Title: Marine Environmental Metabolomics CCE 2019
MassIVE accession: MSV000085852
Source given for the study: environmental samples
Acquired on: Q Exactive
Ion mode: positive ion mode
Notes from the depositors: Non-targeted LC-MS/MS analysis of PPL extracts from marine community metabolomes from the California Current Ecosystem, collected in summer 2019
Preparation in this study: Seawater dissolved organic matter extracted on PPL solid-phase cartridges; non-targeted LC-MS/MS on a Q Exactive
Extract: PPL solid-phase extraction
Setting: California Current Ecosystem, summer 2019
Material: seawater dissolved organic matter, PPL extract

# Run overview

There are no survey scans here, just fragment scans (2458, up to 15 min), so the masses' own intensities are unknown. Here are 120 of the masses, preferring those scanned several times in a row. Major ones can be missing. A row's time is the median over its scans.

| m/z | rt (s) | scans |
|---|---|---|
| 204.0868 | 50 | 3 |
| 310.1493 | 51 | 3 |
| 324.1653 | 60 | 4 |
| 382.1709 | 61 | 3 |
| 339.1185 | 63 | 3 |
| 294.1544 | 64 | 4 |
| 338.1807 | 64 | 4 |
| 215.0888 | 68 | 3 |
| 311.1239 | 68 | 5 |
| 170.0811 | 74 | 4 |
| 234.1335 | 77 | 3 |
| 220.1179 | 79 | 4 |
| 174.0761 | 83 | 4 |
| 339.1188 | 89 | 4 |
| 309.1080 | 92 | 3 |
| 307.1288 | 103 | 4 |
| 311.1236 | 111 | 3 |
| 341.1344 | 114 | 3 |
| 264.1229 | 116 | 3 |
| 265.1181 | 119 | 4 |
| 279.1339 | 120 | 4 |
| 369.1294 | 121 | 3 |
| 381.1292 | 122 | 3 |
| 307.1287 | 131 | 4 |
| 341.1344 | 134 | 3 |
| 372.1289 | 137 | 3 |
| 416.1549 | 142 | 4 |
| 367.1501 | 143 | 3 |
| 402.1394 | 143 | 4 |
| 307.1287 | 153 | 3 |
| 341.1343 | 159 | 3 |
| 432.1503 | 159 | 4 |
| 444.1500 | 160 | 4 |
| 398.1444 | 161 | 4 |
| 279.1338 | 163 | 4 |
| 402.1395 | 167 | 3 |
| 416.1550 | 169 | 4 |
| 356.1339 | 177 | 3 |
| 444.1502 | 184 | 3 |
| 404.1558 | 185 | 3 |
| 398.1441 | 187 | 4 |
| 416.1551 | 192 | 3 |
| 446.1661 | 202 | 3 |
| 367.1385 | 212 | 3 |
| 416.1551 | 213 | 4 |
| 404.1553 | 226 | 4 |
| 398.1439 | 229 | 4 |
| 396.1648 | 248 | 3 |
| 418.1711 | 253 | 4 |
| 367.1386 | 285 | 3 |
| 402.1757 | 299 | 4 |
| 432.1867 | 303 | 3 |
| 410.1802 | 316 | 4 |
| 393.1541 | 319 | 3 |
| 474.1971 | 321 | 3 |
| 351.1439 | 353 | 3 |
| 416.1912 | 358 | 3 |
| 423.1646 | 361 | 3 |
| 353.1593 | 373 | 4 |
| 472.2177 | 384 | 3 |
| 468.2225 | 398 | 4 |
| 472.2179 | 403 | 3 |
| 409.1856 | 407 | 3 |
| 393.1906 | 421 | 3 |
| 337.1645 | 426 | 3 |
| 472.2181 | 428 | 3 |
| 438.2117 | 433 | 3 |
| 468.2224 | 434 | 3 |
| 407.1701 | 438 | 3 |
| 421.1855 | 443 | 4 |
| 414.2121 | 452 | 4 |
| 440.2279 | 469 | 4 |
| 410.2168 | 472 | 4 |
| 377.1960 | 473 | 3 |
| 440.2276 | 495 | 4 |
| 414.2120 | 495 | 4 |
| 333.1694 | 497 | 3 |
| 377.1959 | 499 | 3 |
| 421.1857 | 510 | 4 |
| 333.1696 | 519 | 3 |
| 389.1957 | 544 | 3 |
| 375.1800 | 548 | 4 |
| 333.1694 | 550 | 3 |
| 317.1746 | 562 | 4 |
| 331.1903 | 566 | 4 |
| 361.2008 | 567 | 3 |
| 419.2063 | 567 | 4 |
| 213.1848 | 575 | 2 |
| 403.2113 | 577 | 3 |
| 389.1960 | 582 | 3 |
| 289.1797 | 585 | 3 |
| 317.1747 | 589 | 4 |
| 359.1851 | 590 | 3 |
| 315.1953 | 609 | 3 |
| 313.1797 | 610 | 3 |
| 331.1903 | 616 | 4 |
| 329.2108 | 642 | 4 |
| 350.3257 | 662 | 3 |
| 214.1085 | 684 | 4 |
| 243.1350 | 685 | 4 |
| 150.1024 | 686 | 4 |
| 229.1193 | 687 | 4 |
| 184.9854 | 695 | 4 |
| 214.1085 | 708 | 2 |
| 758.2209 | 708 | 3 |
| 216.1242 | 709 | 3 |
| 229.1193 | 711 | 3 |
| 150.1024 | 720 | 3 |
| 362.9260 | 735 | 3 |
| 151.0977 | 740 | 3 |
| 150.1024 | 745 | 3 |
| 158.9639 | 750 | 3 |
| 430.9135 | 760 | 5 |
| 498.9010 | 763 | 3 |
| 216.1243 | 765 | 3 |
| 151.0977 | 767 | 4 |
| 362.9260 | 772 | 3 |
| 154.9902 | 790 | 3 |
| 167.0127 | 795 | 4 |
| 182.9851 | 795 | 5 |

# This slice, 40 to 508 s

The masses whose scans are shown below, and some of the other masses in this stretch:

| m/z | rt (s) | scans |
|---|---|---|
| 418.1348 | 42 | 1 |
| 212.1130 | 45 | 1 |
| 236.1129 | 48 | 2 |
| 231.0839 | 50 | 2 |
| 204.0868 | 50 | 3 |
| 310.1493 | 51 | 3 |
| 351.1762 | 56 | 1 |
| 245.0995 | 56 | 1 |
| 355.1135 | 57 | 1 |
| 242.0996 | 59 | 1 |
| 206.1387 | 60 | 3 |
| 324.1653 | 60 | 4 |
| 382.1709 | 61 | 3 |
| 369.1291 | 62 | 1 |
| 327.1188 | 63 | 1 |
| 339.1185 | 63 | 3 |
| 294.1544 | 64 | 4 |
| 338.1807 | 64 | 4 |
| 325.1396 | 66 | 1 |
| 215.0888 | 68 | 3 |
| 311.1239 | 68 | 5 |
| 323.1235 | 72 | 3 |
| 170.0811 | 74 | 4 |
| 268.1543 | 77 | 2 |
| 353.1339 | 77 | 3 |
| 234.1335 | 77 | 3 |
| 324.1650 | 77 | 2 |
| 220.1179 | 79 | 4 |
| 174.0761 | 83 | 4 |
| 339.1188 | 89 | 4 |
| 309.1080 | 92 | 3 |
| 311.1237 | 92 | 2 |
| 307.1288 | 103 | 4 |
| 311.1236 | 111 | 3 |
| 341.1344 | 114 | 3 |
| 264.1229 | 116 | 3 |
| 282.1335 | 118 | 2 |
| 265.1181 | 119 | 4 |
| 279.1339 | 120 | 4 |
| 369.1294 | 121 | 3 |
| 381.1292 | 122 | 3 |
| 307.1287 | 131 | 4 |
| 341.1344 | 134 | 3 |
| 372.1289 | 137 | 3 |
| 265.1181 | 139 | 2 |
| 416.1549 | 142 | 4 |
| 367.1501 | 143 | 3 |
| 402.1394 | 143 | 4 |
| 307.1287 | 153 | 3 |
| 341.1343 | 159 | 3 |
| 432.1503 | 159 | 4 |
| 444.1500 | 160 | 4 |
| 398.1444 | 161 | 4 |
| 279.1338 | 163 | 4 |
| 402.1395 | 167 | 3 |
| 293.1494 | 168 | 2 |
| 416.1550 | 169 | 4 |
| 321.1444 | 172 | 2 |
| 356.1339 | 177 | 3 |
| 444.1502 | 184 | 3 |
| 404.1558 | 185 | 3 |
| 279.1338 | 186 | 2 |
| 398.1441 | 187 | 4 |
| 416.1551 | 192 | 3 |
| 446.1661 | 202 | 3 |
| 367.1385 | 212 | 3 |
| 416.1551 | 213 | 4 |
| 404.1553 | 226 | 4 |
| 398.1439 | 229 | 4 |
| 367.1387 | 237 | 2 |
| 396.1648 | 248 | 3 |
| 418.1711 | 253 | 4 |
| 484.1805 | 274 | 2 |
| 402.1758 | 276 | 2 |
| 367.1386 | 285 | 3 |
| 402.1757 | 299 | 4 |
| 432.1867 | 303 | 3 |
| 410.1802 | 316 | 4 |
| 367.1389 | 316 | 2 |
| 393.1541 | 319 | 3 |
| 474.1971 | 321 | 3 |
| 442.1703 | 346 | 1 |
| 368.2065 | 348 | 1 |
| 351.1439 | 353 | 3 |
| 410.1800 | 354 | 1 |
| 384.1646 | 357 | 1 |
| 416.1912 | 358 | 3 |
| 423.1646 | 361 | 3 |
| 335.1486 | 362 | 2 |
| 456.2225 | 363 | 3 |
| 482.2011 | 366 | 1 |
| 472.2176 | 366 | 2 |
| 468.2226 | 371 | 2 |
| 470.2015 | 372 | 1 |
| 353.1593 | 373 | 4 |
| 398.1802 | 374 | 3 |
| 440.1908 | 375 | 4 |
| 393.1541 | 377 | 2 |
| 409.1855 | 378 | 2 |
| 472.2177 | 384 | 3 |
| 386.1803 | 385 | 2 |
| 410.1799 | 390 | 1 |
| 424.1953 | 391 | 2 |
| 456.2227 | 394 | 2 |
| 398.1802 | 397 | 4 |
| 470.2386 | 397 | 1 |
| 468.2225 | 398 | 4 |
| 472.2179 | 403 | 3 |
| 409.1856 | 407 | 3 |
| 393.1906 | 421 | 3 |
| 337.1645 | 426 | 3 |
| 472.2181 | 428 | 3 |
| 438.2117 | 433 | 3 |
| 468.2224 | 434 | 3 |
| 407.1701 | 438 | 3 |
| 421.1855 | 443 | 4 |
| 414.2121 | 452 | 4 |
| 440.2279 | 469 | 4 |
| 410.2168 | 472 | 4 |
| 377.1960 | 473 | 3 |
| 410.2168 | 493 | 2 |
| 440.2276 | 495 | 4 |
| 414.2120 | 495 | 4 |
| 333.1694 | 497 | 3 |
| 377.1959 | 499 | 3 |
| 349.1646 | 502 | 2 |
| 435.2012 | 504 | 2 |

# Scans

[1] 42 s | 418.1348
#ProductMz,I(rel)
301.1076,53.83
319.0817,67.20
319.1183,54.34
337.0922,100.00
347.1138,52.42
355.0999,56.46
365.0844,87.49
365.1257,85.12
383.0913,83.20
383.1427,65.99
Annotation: Ion formula probably C17H24NO11+.
Assigned peaks:
- m/z 337.0922 C16H17O8+
- m/z 319.0817 C16H15O7+

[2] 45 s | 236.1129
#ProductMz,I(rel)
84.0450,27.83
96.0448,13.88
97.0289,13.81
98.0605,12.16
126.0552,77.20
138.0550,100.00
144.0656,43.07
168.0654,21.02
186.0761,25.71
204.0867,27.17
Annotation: Likely Methyl 2-acetamido-2-deoxy-glucopyranoside, COC1OC(CO)C(O)C(O)C1NC(C)=O or a close isomer (C9H17NO6, [M+H]+).
Assigned peaks:
- m/z 204.0867 C8H14NO5+ (loss of CH4O)
- m/z 186.0761 C8H12NO4+
- m/z 168.0654 C8H10NO3+
- m/z 144.0656 C6H10NO3+ (loss of C3H8O3)
- m/z 138.0550 C7H8NO2+
- m/z 126.0552 C6H8NO2+
- m/z 98.0605 C5H8NO+
- m/z 97.0289 C5H5O2+
- m/z 96.0448 C5H6NO+
- m/z 84.0450 C4H6NO+

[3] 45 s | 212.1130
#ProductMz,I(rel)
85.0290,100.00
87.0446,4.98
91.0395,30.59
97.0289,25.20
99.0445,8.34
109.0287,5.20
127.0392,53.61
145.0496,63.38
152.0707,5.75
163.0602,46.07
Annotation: [M+NH4]+ of C7H14O6; a weak lead is Methyl beta-galactoside, COC1OC(CO)C(O)C(O)C1O or something close to it. Class: Organooxygen compounds.
Assigned peaks:
- m/z 163.0602 C6H11O5+
- m/z 145.0496 C6H9O4+
- m/z 127.0392 C6H7O3+
- m/z 109.0287 C6H5O2+
- m/z 99.0445 C5H7O2+
- m/z 97.0289 C5H5O2+
- m/z 91.0395 C3H7O3+
- m/z 87.0446 C4H7O2+
- m/z 85.0290 C4H5O2+

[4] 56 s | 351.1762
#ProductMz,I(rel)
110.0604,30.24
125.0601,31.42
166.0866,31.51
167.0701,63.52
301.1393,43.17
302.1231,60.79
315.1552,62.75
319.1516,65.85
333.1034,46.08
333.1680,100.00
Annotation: Ion C14H27N2O8+, likely [M+H]+ of C14H26N2O8; structure open.
Assigned peaks:
- m/z 319.1516 C13H23N2O7+ (loss of CH4O)
- m/z 315.1552 C14H23N2O6+ (loss of 2 H2O)
- m/z 302.1231 C13H20NO7+
- m/z 301.1393 C13H21N2O6+
- m/z 167.0701 C9H11O3+
- m/z 166.0866 C9H12NO2+
- m/z 125.0601 C7H9O2+
- m/z 110.0604 C6H8NO+

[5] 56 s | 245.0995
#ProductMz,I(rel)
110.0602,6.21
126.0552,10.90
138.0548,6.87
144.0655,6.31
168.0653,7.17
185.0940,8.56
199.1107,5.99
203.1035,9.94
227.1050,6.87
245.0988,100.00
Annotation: Ion formula probably C9H18NaO6+. This scan alone may not settle the call.

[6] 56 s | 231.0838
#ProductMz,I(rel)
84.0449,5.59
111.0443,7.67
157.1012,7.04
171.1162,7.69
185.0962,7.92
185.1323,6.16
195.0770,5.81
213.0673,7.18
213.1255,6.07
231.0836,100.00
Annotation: The ion is C8H16NaO6+. This scan alone may not settle the call.

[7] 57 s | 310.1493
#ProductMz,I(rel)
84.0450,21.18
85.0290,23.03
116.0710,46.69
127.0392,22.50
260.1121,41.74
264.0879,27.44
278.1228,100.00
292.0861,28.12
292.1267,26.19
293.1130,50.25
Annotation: Ion C12H24NO8+, likely [M+H]+ of C12H23NO8; structure open.
Assigned peaks:
- m/z 127.0392 C6H7O3+
- m/z 116.0710 C5H10NO2+
- m/z 85.0290 C4H5O2+
- m/z 84.0450 C4H6NO+

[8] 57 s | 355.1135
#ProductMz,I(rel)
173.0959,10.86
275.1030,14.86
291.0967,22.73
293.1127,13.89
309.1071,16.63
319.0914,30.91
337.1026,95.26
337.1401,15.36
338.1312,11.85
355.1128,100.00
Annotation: Ion formula probably C15H19N2O8+. This scan alone may not settle the call.
Assigned peaks:
- m/z 355.1128 C15H19N2O8+ (precursor)
- m/z 337.1026 C15H17N2O7+ (loss of H2O)
- m/z 291.0967 C11H17NO8+•
- m/z 275.1030 C14H15N2O4+ (loss of CH4O4)

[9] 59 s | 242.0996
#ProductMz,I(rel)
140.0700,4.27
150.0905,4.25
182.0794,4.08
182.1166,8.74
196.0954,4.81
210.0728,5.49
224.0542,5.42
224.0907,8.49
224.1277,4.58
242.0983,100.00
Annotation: Mass differences fit H2O to 224.0907, CH2O2 to 196.0954, C2H4O2 to 182.0794. Formula: undetermined. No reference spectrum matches.

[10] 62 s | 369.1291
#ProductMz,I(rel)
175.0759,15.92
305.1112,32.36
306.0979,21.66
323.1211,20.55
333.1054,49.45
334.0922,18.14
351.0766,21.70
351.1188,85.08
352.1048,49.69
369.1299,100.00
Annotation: The ion is C16H21N2O8+. This scan alone may not settle the call.
Assigned peaks:
- m/z 369.1299 C16H21N2O8+ (precursor)
- m/z 352.1048 C16H18NO8+ (loss of NH3)
- m/z 351.1188 C16H19N2O7+ (loss of H2O)
- m/z 334.0922 C16H16NO7+ (loss of H2O + NH3)
- m/z 306.0979 C15H16NO6+ (loss of CH5NO2)
- m/z 305.1112 C12H19NO8+•
- m/z 175.0759 C11H11O2+

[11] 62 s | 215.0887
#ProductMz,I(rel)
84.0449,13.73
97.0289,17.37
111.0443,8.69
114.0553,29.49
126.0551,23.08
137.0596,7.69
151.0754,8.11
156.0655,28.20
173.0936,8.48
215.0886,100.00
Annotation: Ion formula probably C8H16NaO5+. This scan alone may not settle the call.

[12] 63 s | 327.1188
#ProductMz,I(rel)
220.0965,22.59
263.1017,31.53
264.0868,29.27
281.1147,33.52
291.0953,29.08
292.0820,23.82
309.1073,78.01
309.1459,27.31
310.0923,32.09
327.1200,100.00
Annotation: The ion is C14H19N2O7+.
Assigned peaks:
- m/z 327.1200 C14H19N2O7+ (precursor)
- m/z 310.0923 C14H16NO7+ (loss of NH3)
- m/z 292.0820 C14H14NO6+ (loss of H2O + NH3)
- m/z 281.1147 C13H17N2O5+ (loss of CH2O2)
- m/z 264.0868 C13H14NO5+ (loss of CH5NO2)
- m/z 220.0965 C12H14NO3+

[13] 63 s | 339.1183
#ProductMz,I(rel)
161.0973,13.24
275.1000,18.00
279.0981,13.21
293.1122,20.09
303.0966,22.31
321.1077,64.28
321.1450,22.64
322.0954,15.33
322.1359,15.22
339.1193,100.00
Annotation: Ion C15H19N2O7+, likely [M+H]+ of C15H18N2O7; structure open.
Assigned peaks:
- m/z 339.1193 C15H19N2O7+ (precursor)
- m/z 321.1077 C15H17N2O6+ (loss of H2O)
- m/z 279.0981 C13H15N2O5+ (loss of C2H4O2)
- m/z 275.1000 C11H17NO7+•
- m/z 161.0973 C11H13O+

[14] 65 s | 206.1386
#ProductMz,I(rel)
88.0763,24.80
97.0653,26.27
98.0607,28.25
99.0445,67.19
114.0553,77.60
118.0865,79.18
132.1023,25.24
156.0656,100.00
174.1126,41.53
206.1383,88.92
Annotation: The ion is C9H20NO4+.
Assigned peaks:
- m/z 206.1383 C9H20NO4+ (precursor)
- m/z 174.1126 C8H16NO3+ (loss of CH4O)
- m/z 132.1023 C6H14NO2+ (loss of C3H6O2)
- m/z 118.0865 C5H12NO2+ (loss of C4H8O2)
- m/z 99.0445 C5H7O2+
- m/z 98.0607 C5H8NO+
- m/z 97.0653 C6H9O+
- m/z 88.0763 C4H10NO+

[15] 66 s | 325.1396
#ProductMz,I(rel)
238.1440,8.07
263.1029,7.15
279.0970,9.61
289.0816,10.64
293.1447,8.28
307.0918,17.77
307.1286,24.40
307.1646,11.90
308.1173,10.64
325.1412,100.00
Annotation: The ion is C15H21N2O6+. This scan alone may not settle the call.
Assigned peaks:
- m/z 325.1412 C15H21N2O6+ (precursor)
- m/z 307.1286 C15H19N2O5+ (loss of H2O)
- m/z 263.1029 C13H15N2O4+ (loss of C2H6O2)
- m/z 238.1440 C13H20NO3+ (loss of C2HNO3)

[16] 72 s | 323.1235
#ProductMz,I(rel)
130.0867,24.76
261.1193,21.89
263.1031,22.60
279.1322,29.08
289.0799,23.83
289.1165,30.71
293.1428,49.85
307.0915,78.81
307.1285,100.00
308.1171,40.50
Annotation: Ion formula probably C15H19N2O6+. This scan alone may not settle the call.

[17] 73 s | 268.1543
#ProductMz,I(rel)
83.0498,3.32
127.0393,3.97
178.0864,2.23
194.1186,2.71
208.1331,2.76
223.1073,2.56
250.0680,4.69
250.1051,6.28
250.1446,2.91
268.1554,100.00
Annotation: Ion C14H22NO4+, likely [M+H]+ of C14H21NO4; structure open.
Assigned peaks:
- m/z 268.1554 C14H22NO4+ (precursor)
- m/z 250.1446 C14H20NO3+ (loss of H2O)
- m/z 208.1331 C12H18NO2+ (loss of C2H4O2)
- m/z 194.1186 C11H16NO2+ (loss of C3H6O2)
- m/z 178.0864 C10H12NO2+ (loss of C4H10O2)
- m/z 127.0393 C6H7O3+
- m/z 83.0498 C5H7O+
Candidates for C14H21NO4 [M+H]+, with the chance of each:
- 3,5-diethoxycarbonyl-1,4-dihydrocollidine, CCOC(=O)C1=C(C)NC(C)=C(C(=O)OCC)C1C: 0.46
- CC(C)(C)C1=CC2(O)OCCN(CCO)C2=CC1=O: 0.03
- something else: 0.51

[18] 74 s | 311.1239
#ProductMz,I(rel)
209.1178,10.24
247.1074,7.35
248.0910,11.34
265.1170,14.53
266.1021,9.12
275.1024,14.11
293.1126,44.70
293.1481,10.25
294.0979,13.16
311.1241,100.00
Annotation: Ion formula probably C14H19N2O6+.
Assigned peaks:
- m/z 311.1241 C14H19N2O6+ (precursor)
- m/z 294.0979 C14H16NO6+ (loss of NH3)
- m/z 275.1024 C14H15N2O4+ (loss of 2 H2O)
- m/z 266.1021 C13H16NO5+ (loss of CH3NO)
- m/z 247.1074 C13H15N2O3+ (loss of CH2O2 + H2O)
- m/z 209.1178 C12H17O3+

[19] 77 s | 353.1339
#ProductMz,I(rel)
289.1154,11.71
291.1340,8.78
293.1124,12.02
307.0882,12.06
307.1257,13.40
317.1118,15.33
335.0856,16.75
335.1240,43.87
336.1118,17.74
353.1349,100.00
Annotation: Ion formula probably C16H21N2O7+.
Assigned peaks:
- m/z 353.1349 C16H21N2O7+ (precursor)
- m/z 335.1240 C16H19N2O6+ (loss of H2O)
- m/z 291.1340 C15H19N2O4+ (loss of CH2O3)
- m/z 289.1154 C12H19NO7+•

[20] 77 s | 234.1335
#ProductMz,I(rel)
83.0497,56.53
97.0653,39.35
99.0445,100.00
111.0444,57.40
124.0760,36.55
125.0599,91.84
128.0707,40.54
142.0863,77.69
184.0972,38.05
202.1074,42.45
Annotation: [M+H]+ of C10H19NO5; a weak lead is N-(4-hydroxy-2,5-dimethoxy-6-methyloxan-3-yl)acetamide, COC1OC(C)C(OC)C(O)C1NC(C)=O or something close to it.
Assigned peaks:
- m/z 202.1074 C9H16NO4+ (loss of CH4O)
- m/z 184.0972 C9H14NO3+
- m/z 142.0863 C7H12NO2+ (loss of C3H8O3)
- m/z 128.0707 C6H10NO2+
- m/z 125.0599 C7H9O2+
- m/z 124.0760 C7H10NO+
- m/z 111.0444 C6H7O2+
- m/z 99.0445 C5H7O2+
- m/z 97.0653 C6H9O+
- m/z 83.0497 C5H7O+

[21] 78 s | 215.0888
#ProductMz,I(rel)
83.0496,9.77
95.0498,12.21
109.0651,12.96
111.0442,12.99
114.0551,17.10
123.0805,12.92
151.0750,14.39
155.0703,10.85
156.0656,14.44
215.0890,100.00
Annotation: Ion C8H16NaO5+, likely [M+Na]+ of C8H16O5; structure open. This scan alone may not settle the call.
Assigned peaks:
- m/z 215.0890 C8H16NaO5+ (precursor)
- m/z 155.0703 C8H11O3+
- m/z 123.0805 C8H11O+
- m/z 111.0442 C6H7O2+
- m/z 109.0651 C7H9O+
- m/z 95.0498 C6H7O+
- m/z 83.0496 C5H7O+

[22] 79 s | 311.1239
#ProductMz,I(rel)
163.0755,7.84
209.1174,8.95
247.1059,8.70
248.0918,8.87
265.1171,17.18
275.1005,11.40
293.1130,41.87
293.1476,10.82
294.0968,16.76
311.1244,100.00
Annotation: Ion C14H19N2O6+, likely [M+H]+ of C14H18N2O6; structure open.
Assigned peaks:
- m/z 311.1244 C14H19N2O6+ (precursor)
- m/z 294.0968 C14H16NO6+ (loss of NH3)
- m/z 293.1130 C14H17N2O5+ (loss of H2O)
- m/z 248.0918 C13H14NO4+ (loss of CH5NO2)
- m/z 209.1174 C12H17O3+
- m/z 163.0755 C10H11O2+

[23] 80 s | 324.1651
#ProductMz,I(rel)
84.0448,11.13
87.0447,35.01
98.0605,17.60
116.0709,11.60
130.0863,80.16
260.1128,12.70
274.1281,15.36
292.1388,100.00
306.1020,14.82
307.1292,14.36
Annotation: Ion formula probably C13H26NO8+.
Assigned peaks:
- m/z 292.1388 C12H22NO7+ (loss of CH4O)
- m/z 260.1128 C11H18NO6+
- m/z 130.0863 C6H12NO2+
- m/z 116.0709 C5H10NO2+
- m/z 98.0605 C5H8NO+
- m/z 87.0447 C4H7O2+
- m/z 84.0448 C4H6NO+

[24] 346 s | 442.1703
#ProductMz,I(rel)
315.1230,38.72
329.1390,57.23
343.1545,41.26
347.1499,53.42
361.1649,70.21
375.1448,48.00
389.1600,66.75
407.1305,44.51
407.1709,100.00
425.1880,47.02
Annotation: Ion C20H28NO10+, likely [M+NH4]+ of C20H24O10; structure open.

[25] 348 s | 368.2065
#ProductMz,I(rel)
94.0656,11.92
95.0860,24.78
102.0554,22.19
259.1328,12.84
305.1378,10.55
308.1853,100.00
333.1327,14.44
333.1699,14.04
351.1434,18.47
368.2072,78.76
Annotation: Ion C19H30NO6+, likely [M+H]+ of C19H29NO6; structure open.
Assigned peaks:
- m/z 368.2072 C19H30NO6+ (precursor)
- m/z 333.1699 C19H25O5+ (loss of H2O + NH3)
- m/z 308.1853 C17H26NO4+ (loss of C2H4O2)
- m/z 259.1328 C16H19O3+
- m/z 102.0554 C4H8NO2+
- m/z 95.0860 C7H11+
- m/z 94.0656 C6H8N+

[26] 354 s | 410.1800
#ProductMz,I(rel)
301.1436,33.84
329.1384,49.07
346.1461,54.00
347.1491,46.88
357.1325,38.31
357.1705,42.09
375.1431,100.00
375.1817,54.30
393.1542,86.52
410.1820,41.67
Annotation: The ion is C20H28NO8+.
Assigned peaks:
- m/z 410.1820 C20H28NO8+ (precursor)
- m/z 393.1542 C20H25O8+ (loss of NH3)
- m/z 347.1491 C19H23O6+ (loss of CH5NO2)
- m/z 329.1384 C19H21O5+
- m/z 301.1436 C18H21O4+

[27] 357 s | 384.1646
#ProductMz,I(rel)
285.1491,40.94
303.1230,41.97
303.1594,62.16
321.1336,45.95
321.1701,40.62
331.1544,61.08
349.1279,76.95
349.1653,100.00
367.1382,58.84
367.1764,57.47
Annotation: Ion C18H26NO8+, likely [M+NH4]+ of C18H22O8; structure open.
Assigned peaks:
- m/z 367.1382 C18H23O8+ (loss of NH3)
- m/z 349.1279 C18H21O7+ (loss of H2O + NH3)
- m/z 321.1336 C17H21O6+ (loss of CH5NO2)
- m/z 303.1230 C17H19O5+

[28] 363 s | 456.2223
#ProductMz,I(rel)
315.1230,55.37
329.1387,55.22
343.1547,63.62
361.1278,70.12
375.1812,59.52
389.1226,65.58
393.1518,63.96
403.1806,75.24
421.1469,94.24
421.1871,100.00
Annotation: Ion C22H34NO9+, likely [M+NH4]+ of C22H30O9; structure open.

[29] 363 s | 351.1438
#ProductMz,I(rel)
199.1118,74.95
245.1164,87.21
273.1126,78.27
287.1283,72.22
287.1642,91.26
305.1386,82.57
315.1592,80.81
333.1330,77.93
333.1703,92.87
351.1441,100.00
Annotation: Ion C18H23O7+, likely [M+H]+ of C18H22O7; structure open.
Assigned peaks:
- m/z 351.1441 C18H23O7+ (precursor)
- m/z 333.1330 C18H21O6+ (loss of H2O)
- m/z 305.1386 C17H21O5+ (loss of CH2O2)
- m/z 287.1283 C17H19O4+ (loss of CH2O2 + H2O)
- m/z 273.1126 C16H17O4+ (loss of C2H6O3)
- m/z 199.1118 C14H15O+

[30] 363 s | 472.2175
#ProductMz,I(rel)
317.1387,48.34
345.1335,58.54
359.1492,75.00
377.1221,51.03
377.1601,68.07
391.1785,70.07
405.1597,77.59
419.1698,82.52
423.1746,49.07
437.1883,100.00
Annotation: Ion C22H34NO10+, likely [M+NH4]+ of C22H30O10; structure open.

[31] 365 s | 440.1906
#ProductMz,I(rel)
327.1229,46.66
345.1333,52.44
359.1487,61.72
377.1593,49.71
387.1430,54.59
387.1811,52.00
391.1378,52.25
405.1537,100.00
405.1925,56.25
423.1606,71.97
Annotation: Ion C21H30NO9+, likely [M+NH4]+ of C21H26O9; structure open.
Assigned peaks:
- m/z 377.1593 C20H25O7+ (loss of CH5NO2)
- m/z 359.1487 C20H23O6+
- m/z 345.1333 C19H21O6+
- m/z 327.1229 C19H19O5+

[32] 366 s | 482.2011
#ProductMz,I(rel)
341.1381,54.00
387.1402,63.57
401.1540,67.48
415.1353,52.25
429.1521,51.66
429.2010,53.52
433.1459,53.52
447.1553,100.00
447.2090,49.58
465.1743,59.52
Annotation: The ion is C23H32NO10+.

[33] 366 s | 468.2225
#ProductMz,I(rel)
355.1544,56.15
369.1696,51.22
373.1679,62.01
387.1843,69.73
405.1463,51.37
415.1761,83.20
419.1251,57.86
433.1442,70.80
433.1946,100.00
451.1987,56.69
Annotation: The ion is C23H34NO9+.

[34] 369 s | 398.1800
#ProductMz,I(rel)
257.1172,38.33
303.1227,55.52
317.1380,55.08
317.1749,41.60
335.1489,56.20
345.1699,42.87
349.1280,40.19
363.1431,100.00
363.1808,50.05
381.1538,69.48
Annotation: Ion C19H28NO8+, likely [M+NH4]+ of C19H24O8; structure open.
Assigned peaks:
- m/z 381.1538 C19H25O8+ (loss of NH3)
- m/z 349.1280 C18H21O7+
- m/z 335.1489 C18H23O6+ (loss of CH5NO2)
- m/z 317.1380 C18H21O5+
- m/z 303.1227 C17H19O5+
- m/z 257.1172 C16H17O3+

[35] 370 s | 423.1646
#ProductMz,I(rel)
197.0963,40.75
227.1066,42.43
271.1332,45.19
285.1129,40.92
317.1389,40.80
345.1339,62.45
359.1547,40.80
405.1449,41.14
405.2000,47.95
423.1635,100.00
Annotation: Ion C21H27O9+, likely [M+H]+ of C21H26O9; structure open.
Assigned peaks:
- m/z 423.1635 C21H27O9+ (precursor)
- m/z 345.1339 C19H21O6+ (loss of C2H6O3)
- m/z 317.1389 C18H21O5+
- m/z 285.1129 C17H17O4+
- m/z 271.1332 C17H19O3+
- m/z 227.1066 C15H15O2+
- m/z 197.0963 C14H13O+

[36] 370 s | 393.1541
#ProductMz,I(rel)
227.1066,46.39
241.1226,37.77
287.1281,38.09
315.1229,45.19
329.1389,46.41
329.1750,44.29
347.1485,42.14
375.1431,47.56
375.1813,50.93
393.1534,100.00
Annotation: Ion C20H25O8+, likely [M+H]+ of C20H24O8; structure open.
Assigned peaks:
- m/z 393.1534 C20H25O8+ (precursor)
- m/z 347.1485 C19H23O6+ (loss of CH2O2)
- m/z 329.1389 C19H21O5+ (loss of CH2O2 + H2O)
- m/z 315.1229 C18H19O5+ (loss of C2H6O3)
- m/z 287.1281 C17H19O4+
- m/z 241.1226 C16H17O2+
- m/z 227.1066 C15H15O2+

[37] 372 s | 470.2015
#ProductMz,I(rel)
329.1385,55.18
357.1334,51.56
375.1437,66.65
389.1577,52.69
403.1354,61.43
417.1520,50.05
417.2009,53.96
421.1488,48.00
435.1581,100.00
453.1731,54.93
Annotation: The ion is C22H32NO10+.
Assigned peaks:
- m/z 421.1488 C21H25O9+
- m/z 417.2009 C19H31NO9+•
- m/z 375.1437 C20H23O7+
- m/z 357.1334 C20H21O6+
- m/z 329.1385 C19H21O5+

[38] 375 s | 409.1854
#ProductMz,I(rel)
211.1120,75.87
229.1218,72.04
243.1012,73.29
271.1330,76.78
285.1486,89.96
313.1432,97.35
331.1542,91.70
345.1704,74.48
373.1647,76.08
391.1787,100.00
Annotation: Ion C21H29O8+, likely [M+H]+ of C21H28O8; structure open.
Assigned peaks:
- m/z 373.1647 C21H25O6+ (loss of 2 H2O)
- m/z 345.1704 C20H25O5+ (loss of CH2O2 + H2O)
- m/z 331.1542 C19H23O5+ (loss of C2H6O3)
- m/z 313.1432 C19H21O4+
- m/z 285.1486 C18H21O3+
- m/z 271.1330 C17H19O3+
- m/z 243.1012 C15H15O3+
- m/z 211.1120 C15H15O+

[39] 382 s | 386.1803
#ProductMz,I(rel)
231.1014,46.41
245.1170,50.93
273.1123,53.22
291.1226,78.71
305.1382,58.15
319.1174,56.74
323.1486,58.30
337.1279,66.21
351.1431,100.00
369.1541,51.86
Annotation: Ion C18H28NO8+, likely [M+NH4]+ of C18H24O8; structure open.
Assigned peaks:
- m/z 369.1541 C18H25O8+ (loss of NH3)
- m/z 337.1279 C17H21O7+
- m/z 323.1486 C17H23O6+ (loss of CH5NO2)
- m/z 319.1174 C17H19O6+
- m/z 305.1382 C17H21O5+
- m/z 291.1226 C16H19O5+
- m/z 273.1123 C16H17O4+
- m/z 245.1170 C15H17O3+

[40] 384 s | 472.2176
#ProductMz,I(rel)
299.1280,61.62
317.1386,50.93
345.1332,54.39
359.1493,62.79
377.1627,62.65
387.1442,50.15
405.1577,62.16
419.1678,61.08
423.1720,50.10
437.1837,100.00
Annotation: The ion is C22H34NO10+.

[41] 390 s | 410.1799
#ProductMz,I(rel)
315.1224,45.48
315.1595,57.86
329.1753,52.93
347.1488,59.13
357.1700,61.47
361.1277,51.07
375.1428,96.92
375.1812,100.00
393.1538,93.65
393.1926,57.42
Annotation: The ion is C20H28NO8+.
Assigned peaks:
- m/z 361.1277 C19H21O7+
- m/z 347.1488 C19H23O6+ (loss of CH5NO2)
- m/z 315.1595 C19H23O4+ (loss of CH5NO4)
- m/z 315.1224 C18H19O5+

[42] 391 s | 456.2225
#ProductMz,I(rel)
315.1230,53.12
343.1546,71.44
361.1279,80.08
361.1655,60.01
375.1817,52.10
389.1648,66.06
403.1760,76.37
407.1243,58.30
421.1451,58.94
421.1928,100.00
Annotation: The ion is C22H34NO9+.

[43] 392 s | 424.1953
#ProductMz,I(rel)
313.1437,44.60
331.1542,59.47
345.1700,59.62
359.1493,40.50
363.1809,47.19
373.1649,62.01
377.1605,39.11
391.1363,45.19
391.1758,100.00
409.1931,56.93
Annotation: Reads as metal adduct ion.

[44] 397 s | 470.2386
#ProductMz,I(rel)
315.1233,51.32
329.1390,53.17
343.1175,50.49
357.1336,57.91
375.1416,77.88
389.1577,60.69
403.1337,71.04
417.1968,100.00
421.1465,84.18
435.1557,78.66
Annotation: The ion is C23H36NO9+.

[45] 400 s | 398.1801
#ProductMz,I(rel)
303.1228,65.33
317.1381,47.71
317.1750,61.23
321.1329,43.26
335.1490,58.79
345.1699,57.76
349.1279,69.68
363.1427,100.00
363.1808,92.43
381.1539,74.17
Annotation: Ion C19H28NO8+, likely [M+NH4]+ of C19H24O8; structure open.
Assigned peaks:
- m/z 381.1539 C19H25O8+ (loss of NH3)
- m/z 349.1279 C18H21O7+
- m/z 335.1490 C18H23O6+ (loss of CH5NO2)
- m/z 321.1329 C17H21O6+ (loss of C2H7NO2)
- m/z 317.1381 C18H21O5+
- m/z 303.1228 C17H19O5+

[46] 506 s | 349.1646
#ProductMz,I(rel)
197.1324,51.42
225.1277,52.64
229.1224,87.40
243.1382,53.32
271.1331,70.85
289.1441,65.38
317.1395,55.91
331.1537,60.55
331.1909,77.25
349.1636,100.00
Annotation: Ion C19H25O6+, likely [M+H]+ of C19H24O6; structure open.
Assigned peaks:
- m/z 349.1636 C19H25O6+ (precursor)
- m/z 331.1537 C19H23O5+ (loss of H2O)
- m/z 317.1395 C18H21O5+ (loss of CH4O)
- m/z 289.1441 C17H21O4+ (loss of C2H4O2)
- m/z 271.1331 C17H19O3+ (loss of C2H6O3)
- m/z 243.1382 C16H19O2+
- m/z 229.1224 C15H17O2+
- m/z 225.1277 C16H17O+
- m/z 197.1324 C15H17+

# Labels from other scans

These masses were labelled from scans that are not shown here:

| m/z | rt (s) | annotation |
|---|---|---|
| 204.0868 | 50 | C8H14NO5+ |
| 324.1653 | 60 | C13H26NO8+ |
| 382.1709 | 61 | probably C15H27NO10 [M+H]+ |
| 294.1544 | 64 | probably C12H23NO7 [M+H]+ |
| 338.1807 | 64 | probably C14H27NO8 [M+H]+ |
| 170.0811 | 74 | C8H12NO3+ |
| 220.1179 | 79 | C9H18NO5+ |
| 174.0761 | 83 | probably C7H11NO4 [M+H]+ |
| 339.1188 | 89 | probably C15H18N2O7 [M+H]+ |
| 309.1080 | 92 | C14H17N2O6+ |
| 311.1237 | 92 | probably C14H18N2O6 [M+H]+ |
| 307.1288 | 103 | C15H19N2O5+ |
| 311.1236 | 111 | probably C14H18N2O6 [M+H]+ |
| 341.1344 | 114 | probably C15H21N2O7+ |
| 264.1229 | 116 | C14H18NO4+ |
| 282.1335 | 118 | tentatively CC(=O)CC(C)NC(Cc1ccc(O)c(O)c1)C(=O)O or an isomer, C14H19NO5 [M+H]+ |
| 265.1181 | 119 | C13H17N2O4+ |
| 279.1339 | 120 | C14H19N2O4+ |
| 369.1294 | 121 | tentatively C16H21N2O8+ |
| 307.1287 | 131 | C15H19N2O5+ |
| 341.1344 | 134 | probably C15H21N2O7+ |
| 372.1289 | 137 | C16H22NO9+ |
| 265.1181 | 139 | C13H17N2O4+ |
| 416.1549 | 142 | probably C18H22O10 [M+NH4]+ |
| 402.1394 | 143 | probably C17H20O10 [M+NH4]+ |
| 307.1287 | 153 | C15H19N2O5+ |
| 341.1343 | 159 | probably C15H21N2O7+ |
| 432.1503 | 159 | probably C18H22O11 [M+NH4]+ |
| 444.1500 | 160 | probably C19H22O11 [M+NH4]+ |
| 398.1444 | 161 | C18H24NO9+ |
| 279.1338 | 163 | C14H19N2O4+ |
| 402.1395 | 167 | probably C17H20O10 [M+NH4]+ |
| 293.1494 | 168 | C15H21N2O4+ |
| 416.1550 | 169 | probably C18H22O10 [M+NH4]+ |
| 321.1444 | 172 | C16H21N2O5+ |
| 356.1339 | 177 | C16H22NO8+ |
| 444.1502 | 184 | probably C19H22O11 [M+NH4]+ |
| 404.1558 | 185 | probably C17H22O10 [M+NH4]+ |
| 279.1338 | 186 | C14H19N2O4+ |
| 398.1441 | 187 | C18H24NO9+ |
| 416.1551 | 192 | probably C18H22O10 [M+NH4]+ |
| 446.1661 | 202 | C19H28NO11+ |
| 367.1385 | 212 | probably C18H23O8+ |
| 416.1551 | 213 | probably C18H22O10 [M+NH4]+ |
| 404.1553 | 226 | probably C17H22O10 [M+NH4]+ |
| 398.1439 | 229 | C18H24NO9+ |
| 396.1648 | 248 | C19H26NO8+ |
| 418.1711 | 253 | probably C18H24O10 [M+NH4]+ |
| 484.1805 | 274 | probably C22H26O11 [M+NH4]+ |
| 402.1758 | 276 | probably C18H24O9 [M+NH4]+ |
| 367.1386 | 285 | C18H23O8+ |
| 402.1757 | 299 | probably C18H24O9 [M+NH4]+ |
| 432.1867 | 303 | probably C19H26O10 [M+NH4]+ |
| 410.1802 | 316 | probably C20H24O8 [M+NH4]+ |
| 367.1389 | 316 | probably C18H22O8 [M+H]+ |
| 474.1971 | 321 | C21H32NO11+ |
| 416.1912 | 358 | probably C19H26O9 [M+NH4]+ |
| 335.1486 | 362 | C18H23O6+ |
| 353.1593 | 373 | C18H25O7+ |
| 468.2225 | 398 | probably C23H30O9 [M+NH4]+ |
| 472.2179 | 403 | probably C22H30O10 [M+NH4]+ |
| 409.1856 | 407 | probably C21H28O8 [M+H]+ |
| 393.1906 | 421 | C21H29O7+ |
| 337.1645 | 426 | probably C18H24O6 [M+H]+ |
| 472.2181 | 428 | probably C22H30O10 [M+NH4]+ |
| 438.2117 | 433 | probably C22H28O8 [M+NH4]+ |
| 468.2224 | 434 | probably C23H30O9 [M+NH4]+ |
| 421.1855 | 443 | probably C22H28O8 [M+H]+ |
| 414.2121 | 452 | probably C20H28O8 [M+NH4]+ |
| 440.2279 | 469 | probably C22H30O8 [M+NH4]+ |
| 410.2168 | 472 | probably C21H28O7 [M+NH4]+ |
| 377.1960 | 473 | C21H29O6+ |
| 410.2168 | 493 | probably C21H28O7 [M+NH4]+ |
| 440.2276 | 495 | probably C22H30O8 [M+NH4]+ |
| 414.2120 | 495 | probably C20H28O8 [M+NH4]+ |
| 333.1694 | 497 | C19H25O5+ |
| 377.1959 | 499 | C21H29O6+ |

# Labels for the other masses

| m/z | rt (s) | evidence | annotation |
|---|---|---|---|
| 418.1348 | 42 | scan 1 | tentatively C17H24NO11+ |
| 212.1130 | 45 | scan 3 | tentatively Methyl beta-galactoside or an isomer, C7H14O6 [M+NH4]+ |
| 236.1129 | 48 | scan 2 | likely Methyl 2-acetamido-2-deoxy-glucopyranoside or an isomer, C9H17NO6 [M+H]+ |
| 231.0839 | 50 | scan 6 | probably C8H16NaO6+ |
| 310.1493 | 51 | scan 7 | probably C12H23NO8 [M+H]+ |
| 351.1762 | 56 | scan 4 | probably C14H26N2O8 [M+H]+ |
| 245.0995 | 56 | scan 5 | tentatively C9H18NaO6+ |
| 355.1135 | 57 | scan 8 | tentatively C15H19N2O8+ |
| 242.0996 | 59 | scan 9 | not assigned |
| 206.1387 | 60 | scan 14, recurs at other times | C9H20NO4+ (perhaps background, or a peak's tail) |
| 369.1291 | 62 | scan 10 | probably C16H21N2O8+ |
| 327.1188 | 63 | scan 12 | C14H19N2O7+ |
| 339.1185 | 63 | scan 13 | probably C15H18N2O7 [M+H]+ |
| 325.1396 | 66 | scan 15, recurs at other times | probably C15H21N2O6+ (perhaps background, or a peak's tail) |
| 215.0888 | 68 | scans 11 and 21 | probably C8H16O5 [M+Na]+ |
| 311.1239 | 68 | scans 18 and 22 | probably C14H18N2O6 [M+H]+ |
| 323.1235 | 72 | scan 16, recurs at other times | tentatively C15H19N2O6+ (perhaps background, or a peak's tail) |
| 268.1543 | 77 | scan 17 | probably C14H21NO4 [M+H]+ |
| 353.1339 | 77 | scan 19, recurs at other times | tentatively C16H21N2O7+ (perhaps background, or a peak's tail) |
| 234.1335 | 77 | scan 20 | tentatively N-(4-hydroxy-2,5-dimethoxy-6-methyloxan-3-yl)acetamide or an isomer, C10H19NO5 [M+H]+ |
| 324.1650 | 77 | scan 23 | tentatively C13H26NO8+ |
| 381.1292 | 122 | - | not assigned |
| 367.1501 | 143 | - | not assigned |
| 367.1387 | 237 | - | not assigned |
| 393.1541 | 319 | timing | probably [M+H]+ of the molecule that gives 410.1802 (C20H24O8) |
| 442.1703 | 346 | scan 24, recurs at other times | probably C20H24O10 [M+NH4]+ (perhaps background, or a peak's tail) |
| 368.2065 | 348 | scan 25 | probably C19H29NO6 [M+H]+ |
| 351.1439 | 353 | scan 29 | probably C18H22O7 [M+H]+ |
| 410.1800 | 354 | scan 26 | C20H28NO8+ |
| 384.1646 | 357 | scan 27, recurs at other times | probably C18H22O8 [M+NH4]+ (perhaps background, or a peak's tail) |
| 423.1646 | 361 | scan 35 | probably C21H26O9 [M+H]+ |
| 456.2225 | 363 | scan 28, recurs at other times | probably C22H30O9 [M+NH4]+ (perhaps background, or a peak's tail) |
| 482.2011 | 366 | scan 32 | probably C23H32NO10+ |
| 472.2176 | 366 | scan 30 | probably C22H30O10 [M+NH4]+ |
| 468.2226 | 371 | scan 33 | probably C23H34NO9+ |
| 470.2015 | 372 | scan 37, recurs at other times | C22H32NO10+ (perhaps background, or a peak's tail) |
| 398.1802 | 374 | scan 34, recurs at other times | probably C19H24O8 [M+NH4]+ (perhaps background, or a peak's tail) |
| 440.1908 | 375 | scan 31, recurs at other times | probably C21H26O9 [M+NH4]+ (perhaps background, or a peak's tail) |
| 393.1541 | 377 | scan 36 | probably C20H24O8 [M+H]+ |
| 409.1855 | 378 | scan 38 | probably C21H28O8 [M+H]+ |
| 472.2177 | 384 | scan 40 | probably C22H34NO10+ |
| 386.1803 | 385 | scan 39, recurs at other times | probably C18H24O8 [M+NH4]+ (perhaps background, or a peak's tail) |
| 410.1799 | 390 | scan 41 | C20H28NO8+ |
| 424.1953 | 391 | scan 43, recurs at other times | probably a metal adduct ion (perhaps background, or a peak's tail) |
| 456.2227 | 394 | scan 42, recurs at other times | probably C22H34NO9+ (perhaps background, or a peak's tail) |
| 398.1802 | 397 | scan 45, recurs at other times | probably C19H24O8 [M+NH4]+ (perhaps background, or a peak's tail) |
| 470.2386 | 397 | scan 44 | probably C23H36NO9+ |
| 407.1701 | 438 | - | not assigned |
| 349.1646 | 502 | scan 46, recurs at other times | probably C19H24O6 [M+H]+ (perhaps background, or a peak's tail) |
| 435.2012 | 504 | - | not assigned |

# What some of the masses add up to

- At 316 s, 2 masses probably come from one molecule, C20H24O8: 410.1802 [M+NH4]+ and 393.1541 [M+H]+.